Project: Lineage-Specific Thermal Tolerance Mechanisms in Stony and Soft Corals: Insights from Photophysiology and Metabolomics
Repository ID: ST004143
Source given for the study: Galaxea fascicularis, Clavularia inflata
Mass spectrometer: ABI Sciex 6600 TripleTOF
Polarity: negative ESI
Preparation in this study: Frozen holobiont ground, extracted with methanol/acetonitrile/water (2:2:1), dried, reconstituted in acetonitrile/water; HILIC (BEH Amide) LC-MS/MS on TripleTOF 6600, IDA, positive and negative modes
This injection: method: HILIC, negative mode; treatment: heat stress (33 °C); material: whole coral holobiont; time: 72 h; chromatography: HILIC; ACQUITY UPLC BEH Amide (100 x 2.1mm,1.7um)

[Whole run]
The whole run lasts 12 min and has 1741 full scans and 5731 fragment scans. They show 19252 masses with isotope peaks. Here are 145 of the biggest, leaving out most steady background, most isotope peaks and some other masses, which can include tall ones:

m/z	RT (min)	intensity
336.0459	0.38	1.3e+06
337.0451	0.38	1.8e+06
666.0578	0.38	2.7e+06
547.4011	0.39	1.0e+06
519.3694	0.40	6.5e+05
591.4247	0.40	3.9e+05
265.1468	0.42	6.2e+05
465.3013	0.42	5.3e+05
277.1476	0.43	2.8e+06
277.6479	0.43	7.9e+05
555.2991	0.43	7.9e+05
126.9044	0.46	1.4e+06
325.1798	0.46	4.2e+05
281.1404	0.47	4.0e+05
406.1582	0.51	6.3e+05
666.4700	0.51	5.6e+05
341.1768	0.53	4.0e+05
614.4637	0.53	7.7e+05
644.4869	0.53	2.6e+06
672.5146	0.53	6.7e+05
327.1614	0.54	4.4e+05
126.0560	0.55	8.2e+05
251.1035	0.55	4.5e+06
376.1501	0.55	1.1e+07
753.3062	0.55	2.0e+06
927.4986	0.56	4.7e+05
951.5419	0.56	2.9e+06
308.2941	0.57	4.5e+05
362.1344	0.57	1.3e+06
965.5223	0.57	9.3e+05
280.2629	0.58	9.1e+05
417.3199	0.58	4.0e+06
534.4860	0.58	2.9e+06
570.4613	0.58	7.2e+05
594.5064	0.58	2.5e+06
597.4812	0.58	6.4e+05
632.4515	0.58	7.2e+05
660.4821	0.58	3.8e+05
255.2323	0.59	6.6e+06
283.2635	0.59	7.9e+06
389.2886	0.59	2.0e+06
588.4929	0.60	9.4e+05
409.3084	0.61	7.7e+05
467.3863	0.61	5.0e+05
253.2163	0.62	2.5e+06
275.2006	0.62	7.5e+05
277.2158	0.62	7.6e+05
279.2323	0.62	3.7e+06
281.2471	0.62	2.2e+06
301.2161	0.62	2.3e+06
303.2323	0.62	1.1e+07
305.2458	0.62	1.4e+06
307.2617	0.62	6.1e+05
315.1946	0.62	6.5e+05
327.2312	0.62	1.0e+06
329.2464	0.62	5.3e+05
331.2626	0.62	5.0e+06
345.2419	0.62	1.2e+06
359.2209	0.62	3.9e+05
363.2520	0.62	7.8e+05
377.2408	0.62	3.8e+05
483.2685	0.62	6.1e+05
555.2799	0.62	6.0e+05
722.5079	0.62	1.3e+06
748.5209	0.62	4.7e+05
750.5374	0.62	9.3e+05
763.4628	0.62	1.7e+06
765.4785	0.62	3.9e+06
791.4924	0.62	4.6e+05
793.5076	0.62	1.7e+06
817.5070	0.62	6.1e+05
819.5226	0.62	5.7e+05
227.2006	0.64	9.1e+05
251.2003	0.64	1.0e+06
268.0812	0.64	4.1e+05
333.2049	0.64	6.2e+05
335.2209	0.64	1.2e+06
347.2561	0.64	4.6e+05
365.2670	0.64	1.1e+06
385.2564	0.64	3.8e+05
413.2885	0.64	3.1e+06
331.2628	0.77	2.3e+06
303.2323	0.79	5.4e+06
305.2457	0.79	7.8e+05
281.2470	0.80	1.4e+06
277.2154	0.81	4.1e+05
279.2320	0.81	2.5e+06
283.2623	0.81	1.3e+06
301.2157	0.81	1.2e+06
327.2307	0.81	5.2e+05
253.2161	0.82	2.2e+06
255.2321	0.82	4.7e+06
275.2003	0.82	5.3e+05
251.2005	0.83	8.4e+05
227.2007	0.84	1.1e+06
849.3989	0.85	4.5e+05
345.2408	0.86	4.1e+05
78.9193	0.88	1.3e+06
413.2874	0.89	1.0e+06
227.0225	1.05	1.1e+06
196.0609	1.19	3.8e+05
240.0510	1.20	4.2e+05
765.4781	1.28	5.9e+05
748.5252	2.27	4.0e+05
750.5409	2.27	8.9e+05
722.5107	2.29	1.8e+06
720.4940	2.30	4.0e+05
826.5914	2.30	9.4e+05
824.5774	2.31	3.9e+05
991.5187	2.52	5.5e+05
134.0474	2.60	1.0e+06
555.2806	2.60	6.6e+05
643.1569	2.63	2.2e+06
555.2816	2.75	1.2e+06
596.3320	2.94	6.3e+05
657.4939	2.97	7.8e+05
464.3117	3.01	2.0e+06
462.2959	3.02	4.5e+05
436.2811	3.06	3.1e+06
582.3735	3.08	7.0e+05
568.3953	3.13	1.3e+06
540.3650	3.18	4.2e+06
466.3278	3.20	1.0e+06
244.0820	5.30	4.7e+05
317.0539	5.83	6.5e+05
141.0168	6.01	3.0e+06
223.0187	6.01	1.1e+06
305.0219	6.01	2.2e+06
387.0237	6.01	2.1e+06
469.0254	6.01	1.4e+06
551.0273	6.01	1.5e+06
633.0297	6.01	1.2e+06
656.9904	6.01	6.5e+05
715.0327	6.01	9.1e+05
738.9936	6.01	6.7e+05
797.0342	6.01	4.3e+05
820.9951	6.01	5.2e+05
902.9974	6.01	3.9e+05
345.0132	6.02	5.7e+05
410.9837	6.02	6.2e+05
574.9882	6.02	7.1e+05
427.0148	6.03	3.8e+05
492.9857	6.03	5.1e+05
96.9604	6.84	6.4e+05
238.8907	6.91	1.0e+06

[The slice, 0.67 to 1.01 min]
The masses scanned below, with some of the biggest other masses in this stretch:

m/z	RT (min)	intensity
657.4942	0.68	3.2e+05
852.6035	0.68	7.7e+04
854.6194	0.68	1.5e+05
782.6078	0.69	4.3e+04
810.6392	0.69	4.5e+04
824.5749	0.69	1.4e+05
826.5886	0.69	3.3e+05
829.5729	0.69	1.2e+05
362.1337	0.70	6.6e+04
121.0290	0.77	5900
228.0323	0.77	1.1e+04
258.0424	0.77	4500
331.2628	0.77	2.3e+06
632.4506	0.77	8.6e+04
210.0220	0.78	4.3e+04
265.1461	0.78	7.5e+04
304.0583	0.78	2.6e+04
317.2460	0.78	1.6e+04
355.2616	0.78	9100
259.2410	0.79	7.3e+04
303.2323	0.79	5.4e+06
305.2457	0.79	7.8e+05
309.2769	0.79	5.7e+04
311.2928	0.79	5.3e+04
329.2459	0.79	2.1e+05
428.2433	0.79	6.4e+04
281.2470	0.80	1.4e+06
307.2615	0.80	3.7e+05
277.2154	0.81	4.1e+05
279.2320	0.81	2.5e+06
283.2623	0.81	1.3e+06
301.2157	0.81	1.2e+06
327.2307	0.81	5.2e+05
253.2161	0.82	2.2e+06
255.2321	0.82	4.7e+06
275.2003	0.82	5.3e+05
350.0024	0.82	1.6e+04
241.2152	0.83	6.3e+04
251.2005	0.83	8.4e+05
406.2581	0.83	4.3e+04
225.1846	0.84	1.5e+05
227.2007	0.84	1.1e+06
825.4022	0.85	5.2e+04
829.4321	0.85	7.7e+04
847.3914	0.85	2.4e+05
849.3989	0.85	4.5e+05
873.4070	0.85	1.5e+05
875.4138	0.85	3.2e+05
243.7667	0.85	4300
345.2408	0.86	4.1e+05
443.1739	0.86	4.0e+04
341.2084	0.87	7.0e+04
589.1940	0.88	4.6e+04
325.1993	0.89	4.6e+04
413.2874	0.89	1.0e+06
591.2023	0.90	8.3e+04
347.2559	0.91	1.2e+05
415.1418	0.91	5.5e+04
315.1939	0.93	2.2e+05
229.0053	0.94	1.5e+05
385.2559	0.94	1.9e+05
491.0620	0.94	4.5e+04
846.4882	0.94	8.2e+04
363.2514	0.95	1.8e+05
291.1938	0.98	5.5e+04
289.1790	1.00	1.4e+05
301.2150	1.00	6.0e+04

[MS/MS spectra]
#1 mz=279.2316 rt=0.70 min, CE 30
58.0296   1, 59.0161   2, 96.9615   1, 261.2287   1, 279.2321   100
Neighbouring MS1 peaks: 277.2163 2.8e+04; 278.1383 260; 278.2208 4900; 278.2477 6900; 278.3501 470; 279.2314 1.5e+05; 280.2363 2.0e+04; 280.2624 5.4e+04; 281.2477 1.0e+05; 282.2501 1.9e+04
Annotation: Composition C18H31O2-; not identified further. This scan alone may not settle the call.

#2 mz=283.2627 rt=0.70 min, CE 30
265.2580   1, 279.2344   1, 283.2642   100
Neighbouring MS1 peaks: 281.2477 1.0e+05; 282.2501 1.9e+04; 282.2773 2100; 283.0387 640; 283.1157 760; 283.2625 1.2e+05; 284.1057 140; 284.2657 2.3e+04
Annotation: Composition C18H35O2-; not identified further. This scan alone may not settle the call.

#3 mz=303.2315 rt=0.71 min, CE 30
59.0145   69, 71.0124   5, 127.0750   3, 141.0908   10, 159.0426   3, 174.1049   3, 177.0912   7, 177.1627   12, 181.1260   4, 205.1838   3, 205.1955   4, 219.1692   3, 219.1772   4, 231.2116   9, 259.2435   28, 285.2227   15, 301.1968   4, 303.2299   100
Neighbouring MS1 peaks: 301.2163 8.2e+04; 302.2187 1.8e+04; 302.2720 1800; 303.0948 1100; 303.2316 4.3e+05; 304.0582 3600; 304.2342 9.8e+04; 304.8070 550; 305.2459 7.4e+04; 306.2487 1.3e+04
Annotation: Composition C20H31O2-; not identified further. Estimated probability 1.00. Class: Fatty Acyls. May be an in-source fragment.
Annotated peaks: m/z 303.2299 C20H31O2- precursor; m/z 285.2227 C20H29O-; m/z 259.2435 C19H31-; m/z 231.2116 C17H27-; m/z 219.1772 C15H23O-; m/z 205.1955 C15H25-; m/z 177.0912 C11H13O2-; m/z 141.0908 C8H13O2-; m/z 127.0750 C7H11O2-; m/z 71.0124 C3H3O2-; m/z 59.0145 C2H3O2-

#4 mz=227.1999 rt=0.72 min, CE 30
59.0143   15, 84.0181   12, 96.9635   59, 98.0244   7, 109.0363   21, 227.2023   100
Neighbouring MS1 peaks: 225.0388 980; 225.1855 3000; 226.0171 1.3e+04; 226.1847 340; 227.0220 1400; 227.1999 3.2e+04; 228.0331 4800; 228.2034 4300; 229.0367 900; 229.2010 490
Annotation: Tentative composition C14H27O2-.

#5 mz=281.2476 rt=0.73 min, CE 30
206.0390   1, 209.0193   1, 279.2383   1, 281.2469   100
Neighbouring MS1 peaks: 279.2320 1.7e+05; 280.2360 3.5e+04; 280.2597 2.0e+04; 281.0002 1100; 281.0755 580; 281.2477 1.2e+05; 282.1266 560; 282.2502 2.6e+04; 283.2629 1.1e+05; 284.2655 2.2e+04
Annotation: Tentative composition C18H33O2-.

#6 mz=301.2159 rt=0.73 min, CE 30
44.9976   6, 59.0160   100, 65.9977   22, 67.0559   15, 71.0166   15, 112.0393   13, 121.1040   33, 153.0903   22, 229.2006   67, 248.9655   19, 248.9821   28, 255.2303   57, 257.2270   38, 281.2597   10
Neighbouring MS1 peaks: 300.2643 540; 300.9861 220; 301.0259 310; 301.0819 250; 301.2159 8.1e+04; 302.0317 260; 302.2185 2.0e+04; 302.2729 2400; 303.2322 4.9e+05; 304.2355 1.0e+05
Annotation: Tentative composition C20H29O2-. May be an in-source fragment. Much of the strong signal is not assigned to this ion.

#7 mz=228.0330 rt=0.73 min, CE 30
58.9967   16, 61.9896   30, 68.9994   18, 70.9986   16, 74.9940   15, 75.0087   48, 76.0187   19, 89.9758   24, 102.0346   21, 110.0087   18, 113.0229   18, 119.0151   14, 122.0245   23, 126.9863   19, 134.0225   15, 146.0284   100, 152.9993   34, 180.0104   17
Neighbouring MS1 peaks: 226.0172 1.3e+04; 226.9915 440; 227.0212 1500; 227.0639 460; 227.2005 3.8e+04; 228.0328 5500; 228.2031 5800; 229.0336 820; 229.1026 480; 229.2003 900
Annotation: Composition C9H10NO4S-; not identified further. This scan alone may not settle the call. Estimated probability 0.94. The spectrum may be mixed.
Annotated peaks: m/z 180.0104 C8H6NO2S-; m/z 146.0284 C5H8NO2S-; m/z 126.9863 C5H3O2S-; m/z 122.0245 C6H4NO2-; m/z 113.0229 C5H5O3-; m/z 102.0346 C7H4N-; m/z 75.0087 C2H3O3-; m/z 68.9994 C3HO2-; m/z 58.9967 C2H3S-

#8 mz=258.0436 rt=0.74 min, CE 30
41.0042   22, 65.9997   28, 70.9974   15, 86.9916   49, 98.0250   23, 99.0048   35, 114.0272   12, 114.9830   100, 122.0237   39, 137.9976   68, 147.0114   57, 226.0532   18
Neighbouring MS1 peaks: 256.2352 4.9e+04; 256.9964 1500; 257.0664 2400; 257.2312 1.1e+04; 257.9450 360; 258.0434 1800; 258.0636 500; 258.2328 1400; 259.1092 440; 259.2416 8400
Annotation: Low-mass fragments fit 98.0250 C4H4NO2-, 41.0042 C2HO-. The spectrum may be mixed.

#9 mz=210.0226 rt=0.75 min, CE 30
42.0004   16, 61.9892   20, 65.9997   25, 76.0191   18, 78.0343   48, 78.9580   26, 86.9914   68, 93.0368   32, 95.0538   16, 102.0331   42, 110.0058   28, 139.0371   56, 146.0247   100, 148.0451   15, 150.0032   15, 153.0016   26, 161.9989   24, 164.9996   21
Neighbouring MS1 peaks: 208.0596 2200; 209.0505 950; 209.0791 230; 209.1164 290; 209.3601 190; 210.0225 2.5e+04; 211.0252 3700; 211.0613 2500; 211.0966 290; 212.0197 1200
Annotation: Tentative composition C9H8NO3S-. Estimated probability 0.77.
Annotated peaks: m/z 153.0016 C7H5O2S-; m/z 150.0032 C7H4NOS-; m/z 110.0058 C5H4NS-; m/z 86.9914 C3H3OS-; m/z 78.0343 C5H4N-; m/z 65.9997 C3NO-

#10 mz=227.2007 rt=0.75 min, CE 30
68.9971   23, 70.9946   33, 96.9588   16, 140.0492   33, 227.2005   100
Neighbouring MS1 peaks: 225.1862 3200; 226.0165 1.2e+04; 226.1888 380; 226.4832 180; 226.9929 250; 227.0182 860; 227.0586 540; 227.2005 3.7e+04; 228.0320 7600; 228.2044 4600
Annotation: Tentative composition C14H27O2-.

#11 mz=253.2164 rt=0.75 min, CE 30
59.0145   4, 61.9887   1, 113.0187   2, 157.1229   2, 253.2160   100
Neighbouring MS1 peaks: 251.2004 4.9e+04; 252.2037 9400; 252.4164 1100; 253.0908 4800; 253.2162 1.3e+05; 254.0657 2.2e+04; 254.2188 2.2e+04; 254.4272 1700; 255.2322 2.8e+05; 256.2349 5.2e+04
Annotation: Composition C16H29O2-; not identified further. Estimated probability 0.95.
Annotated peaks: m/z 253.2160 C16H29O2- precursor; m/z 157.1229 C9H17O2-; m/z 59.0145 C2H3O2-

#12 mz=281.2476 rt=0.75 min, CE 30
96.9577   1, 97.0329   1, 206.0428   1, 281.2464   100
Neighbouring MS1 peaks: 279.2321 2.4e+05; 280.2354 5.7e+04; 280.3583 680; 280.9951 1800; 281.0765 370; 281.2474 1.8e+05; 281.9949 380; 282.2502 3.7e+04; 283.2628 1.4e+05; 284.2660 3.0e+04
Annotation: Tentative composition C18H33O2-.

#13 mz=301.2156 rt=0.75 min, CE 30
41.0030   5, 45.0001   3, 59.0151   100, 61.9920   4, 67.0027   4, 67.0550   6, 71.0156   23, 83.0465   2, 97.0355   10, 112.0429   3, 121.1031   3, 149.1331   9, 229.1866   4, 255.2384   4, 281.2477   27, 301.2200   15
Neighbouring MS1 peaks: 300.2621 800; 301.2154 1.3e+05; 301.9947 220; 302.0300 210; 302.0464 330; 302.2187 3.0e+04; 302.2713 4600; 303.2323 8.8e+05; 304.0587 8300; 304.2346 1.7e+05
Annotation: Likely formula C20H30O2 ([M-H]-, ion C20H29O2-). This scan alone may not settle the call. Estimated probability 0.73.
Annotated peaks: m/z 301.2200 C20H29O2- precursor; m/z 149.1331 C11H17-; m/z 67.0550 C5H7-; m/z 59.0151 C2H3O2-; m/z 41.0030 C2HO-

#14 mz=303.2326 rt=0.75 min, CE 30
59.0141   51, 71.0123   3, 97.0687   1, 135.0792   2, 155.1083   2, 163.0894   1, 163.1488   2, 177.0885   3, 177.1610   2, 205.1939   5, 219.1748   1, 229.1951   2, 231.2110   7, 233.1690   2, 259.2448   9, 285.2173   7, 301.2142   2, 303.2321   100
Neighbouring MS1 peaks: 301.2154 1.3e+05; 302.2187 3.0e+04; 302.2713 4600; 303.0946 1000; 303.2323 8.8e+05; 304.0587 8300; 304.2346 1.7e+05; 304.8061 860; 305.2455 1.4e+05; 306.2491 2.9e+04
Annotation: Composition C20H31O2-; not identified further. Estimated probability 1.00. Class: Fatty Acyls. May be an in-source fragment.
Annotated peaks: m/z 259.2448 C19H31-; m/z 231.2110 C17H27-; m/z 205.1939 C15H25-; m/z 71.0123 C3H3O2-; m/z 59.0141 C2H3O2-

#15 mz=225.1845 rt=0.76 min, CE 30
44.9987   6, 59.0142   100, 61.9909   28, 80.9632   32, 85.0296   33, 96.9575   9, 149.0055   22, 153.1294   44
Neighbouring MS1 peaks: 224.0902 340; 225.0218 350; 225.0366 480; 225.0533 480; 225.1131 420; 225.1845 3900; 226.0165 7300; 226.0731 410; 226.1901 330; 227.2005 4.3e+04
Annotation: Composition C14H25O2-; not identified further. Estimated probability 0.97.
Annotated peaks: m/z 153.1294 C10H17O-; m/z 85.0296 C4H5O2-; m/z 59.0142 C2H3O2-; m/z 44.9987 CHO2-

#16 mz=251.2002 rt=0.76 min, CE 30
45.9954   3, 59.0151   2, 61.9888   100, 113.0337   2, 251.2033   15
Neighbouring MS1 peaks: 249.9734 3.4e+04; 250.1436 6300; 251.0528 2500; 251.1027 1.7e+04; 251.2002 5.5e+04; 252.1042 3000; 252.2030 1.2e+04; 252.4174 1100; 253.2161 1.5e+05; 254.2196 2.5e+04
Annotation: Tentative composition C16H27O2-. This scan alone may not settle the call. Much of the strong signal is not assigned to this ion.

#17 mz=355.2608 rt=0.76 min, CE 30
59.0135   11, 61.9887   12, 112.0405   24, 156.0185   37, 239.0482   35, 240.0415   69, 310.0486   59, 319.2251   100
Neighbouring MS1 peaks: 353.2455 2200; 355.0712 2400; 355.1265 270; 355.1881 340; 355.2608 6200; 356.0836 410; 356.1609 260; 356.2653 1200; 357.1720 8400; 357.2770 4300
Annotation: Low-mass fragments fit 112.0405 C5H6NO2-, 59.0135 C2H3O2-.

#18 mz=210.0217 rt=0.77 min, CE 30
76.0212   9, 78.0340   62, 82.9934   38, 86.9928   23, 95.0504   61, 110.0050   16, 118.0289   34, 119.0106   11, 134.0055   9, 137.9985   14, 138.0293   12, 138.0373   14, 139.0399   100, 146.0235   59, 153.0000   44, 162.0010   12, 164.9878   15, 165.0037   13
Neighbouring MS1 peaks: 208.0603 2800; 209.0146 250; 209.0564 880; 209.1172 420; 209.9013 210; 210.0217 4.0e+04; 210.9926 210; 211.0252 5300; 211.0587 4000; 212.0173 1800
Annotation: Likely formula C9H9NO3S ([M-H]-, ion C9H8NO3S-). Estimated probability 0.75.
Annotated peaks: m/z 153.0000 C7H5O2S-; m/z 139.0399 C7H7O3-; m/z 138.0373 C7H8NS-; m/z 134.0055 C7H4NS-; m/z 118.0289 C7H4NO-; m/z 95.0504 C6H7O-; m/z 78.0340 C5H4N-

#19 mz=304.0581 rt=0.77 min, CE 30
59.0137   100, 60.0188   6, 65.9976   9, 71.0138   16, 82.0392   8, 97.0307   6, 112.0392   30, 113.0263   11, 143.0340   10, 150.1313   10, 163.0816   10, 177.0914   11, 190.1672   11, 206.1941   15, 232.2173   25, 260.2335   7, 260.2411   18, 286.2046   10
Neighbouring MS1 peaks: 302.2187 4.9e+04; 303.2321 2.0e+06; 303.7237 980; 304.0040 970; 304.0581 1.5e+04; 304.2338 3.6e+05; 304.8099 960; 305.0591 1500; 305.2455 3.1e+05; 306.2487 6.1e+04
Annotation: Candidate ion formulas, none certain: C12H15ClNO6-, score 0.21. Low-mass fragments fit 97.0307 C5H5O2-, 71.0138 C3H3O2-, 59.0137 C2H3O2-. The spectrum may be mixed.

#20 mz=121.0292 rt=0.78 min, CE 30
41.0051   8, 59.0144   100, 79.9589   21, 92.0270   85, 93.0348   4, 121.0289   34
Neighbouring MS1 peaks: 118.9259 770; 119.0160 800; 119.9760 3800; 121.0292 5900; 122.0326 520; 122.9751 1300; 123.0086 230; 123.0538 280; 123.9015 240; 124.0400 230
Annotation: Likely formula C7H6O2 ([M-H]-, ion C7H5O2-).

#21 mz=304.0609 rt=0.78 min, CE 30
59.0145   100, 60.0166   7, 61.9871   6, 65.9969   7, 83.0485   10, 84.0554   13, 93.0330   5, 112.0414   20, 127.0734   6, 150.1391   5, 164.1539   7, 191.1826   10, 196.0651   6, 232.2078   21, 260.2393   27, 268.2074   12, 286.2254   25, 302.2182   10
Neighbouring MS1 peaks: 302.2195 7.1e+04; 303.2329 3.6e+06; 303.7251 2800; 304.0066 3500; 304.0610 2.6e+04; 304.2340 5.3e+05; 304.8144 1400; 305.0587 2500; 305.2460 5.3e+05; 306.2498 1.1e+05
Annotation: Low-mass fragments fit 112.0414 C5H6NO2-, 84.0554 C3H6N3-, 59.0145 C2H3O2-. The spectrum may be mixed.

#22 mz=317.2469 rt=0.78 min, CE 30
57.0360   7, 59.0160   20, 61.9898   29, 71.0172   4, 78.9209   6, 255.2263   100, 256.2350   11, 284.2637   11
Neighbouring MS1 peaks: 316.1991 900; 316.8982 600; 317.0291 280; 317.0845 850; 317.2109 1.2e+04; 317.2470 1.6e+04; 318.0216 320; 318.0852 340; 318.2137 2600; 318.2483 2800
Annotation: Composition C21H33O2-; not identified further. Another ion of the same compound would help confirm this. Much of the strong signal is not assigned to this ion.

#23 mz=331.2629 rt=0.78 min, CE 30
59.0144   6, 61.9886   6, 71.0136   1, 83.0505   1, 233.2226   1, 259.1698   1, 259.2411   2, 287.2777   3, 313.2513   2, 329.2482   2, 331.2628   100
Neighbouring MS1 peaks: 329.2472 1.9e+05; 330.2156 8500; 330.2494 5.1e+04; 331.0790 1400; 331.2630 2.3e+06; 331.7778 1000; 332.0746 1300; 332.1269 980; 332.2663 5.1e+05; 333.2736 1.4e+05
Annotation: Composition C22H35O2-; not identified further.

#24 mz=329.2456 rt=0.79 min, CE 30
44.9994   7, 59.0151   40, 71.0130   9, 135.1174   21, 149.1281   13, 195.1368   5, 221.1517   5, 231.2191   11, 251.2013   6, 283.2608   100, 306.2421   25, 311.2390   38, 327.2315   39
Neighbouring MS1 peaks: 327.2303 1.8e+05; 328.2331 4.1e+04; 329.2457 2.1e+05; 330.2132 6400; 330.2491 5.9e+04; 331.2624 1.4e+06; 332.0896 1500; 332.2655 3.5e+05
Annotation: Low-mass fragments fit 149.1281 C6H17N2O2-, 71.0130 C3H3O2-, 59.0151 C2H3O2-.

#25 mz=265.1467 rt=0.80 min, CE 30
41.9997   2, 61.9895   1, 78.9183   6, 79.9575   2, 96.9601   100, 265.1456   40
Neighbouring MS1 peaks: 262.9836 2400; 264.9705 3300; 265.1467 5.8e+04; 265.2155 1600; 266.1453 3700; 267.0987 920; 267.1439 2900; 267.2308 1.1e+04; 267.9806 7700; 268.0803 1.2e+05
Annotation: Likely formula C12H26O4S ([M-H]-, ion C12H25O4S-). Estimated probability 0.73. Class: Organic sulfuric acids and derivatives.
Chance of each structure for C12H26O4S [M-H]-: 0.15 dodecan-6-yl hydrogen sulfate, CCCCCCC(CCCCC)OS(=O)(=O)O; 0.06 dodecan-5-yl hydrogen sulfate, CCCCCCCC(CCCC)OS(=O)(=O)O; 0.05 Dodecyl sulfate, CCCCCCCCCCCCOS(=O)(=O)O; 0.04 7-methylundecyl hydrogen sulfate, CCCCC(C)CCCCCCOS(=O)(=O)O; 0.04 2-methylundecyl hydrogen sulfate, CCCCCCCCCC(C)COS(=O)(=O)O; 0.66 none of these
Annotated peaks: m/z 265.1456 C12H25O4S- precursor; m/z 96.9601 HO4S-

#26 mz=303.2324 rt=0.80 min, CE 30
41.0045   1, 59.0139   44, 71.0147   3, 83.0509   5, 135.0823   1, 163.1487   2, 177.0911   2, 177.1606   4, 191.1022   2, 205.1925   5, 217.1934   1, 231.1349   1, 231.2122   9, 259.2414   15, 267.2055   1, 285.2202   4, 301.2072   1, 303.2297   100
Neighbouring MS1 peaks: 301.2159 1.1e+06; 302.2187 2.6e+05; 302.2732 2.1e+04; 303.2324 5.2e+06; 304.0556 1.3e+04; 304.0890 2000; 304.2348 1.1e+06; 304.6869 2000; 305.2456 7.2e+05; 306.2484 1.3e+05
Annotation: Tentatively the lipid FA 20:4 (C20H32O2, [M-H]-). Estimated probability 0.51.
Annotated peaks: m/z 303.2297 C20H31O2- precursor; m/z 285.2202 C20H29O-; m/z 259.2414 C19H31-; m/z 231.2122 C17H27-; m/z 177.0911 C11H13O2-; m/z 83.0509 C5H7O-; m/z 71.0147 C3H3O2-; m/z 59.0139 C2H3O2-

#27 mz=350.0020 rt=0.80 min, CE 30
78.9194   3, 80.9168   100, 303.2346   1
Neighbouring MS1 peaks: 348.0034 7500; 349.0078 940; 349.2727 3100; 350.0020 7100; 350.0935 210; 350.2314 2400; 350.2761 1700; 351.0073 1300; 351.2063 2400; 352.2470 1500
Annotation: Reads as inorganic or metal-containing ion. Estimated probability 0.80.

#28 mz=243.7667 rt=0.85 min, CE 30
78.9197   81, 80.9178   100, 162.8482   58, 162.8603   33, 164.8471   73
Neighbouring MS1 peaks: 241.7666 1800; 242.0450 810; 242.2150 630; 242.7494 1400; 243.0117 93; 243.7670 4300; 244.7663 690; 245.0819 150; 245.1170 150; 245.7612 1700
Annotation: Reads as inorganic or metal-containing ion. Estimated probability 0.80.

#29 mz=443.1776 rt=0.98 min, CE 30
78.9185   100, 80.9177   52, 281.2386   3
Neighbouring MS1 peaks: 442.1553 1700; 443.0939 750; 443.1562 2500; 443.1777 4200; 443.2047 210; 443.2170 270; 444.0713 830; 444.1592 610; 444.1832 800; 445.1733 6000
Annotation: Tentative composition C22H36BrO4-. Estimated probability 0.51.
Annotated peaks: m/z 78.9185 Br-

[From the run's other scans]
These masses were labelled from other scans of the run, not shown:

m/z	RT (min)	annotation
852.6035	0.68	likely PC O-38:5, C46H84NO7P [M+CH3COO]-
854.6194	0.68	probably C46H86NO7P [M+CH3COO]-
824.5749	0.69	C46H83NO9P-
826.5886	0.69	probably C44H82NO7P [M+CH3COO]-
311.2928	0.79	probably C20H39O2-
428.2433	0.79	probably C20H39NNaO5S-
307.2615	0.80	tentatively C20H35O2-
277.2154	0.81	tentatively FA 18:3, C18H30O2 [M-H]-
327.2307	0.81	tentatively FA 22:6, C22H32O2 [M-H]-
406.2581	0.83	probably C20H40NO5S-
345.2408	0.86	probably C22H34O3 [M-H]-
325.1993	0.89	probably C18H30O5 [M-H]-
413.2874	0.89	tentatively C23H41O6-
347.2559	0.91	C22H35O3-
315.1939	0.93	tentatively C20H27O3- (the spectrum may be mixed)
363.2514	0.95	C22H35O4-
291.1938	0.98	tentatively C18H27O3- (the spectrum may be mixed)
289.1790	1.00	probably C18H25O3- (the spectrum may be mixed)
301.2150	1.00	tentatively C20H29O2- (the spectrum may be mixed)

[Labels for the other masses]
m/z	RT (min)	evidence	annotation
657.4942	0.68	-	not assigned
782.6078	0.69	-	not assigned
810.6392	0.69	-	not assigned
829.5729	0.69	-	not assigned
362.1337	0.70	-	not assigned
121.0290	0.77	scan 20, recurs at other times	probably C7H6O2 [M-H]- (perhaps background, or a peak's tail)
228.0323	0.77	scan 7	probably C9H10NO4S- (the spectrum may be mixed)
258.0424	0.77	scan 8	not assigned
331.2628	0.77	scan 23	probably C22H35O2-
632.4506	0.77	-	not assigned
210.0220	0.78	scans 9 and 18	probably C9H9NO3S [M-H]-
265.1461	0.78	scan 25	probably C12H26O4S [M-H]-
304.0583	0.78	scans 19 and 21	not assigned
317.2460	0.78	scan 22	probably C21H33O2- (the spectrum may be mixed)
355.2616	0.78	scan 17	not assigned
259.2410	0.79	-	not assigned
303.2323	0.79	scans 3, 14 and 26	tentatively FA 20:4, C20H32O2 [M-H]-
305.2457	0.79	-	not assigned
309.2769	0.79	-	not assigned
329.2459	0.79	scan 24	not assigned
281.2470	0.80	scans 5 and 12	tentatively C18H33O2-
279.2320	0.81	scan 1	probably C18H31O2-
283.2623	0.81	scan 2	probably C18H35O2-
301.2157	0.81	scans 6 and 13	probably C20H30O2 [M-H]-
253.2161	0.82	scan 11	C16H29O2-
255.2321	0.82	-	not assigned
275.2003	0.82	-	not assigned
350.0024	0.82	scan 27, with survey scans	probably an isotope peak of 348.0055
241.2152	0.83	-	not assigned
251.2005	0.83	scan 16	tentatively C16H27O2- (the spectrum may be mixed)
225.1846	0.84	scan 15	C14H25O2-
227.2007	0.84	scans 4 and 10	tentatively C14H27O2-
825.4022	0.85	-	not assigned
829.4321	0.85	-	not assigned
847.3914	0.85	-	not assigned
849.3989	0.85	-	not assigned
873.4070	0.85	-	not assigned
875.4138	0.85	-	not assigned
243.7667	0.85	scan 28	probably an inorganic or metal-containing ion
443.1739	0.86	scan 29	tentatively C22H36BrO4-
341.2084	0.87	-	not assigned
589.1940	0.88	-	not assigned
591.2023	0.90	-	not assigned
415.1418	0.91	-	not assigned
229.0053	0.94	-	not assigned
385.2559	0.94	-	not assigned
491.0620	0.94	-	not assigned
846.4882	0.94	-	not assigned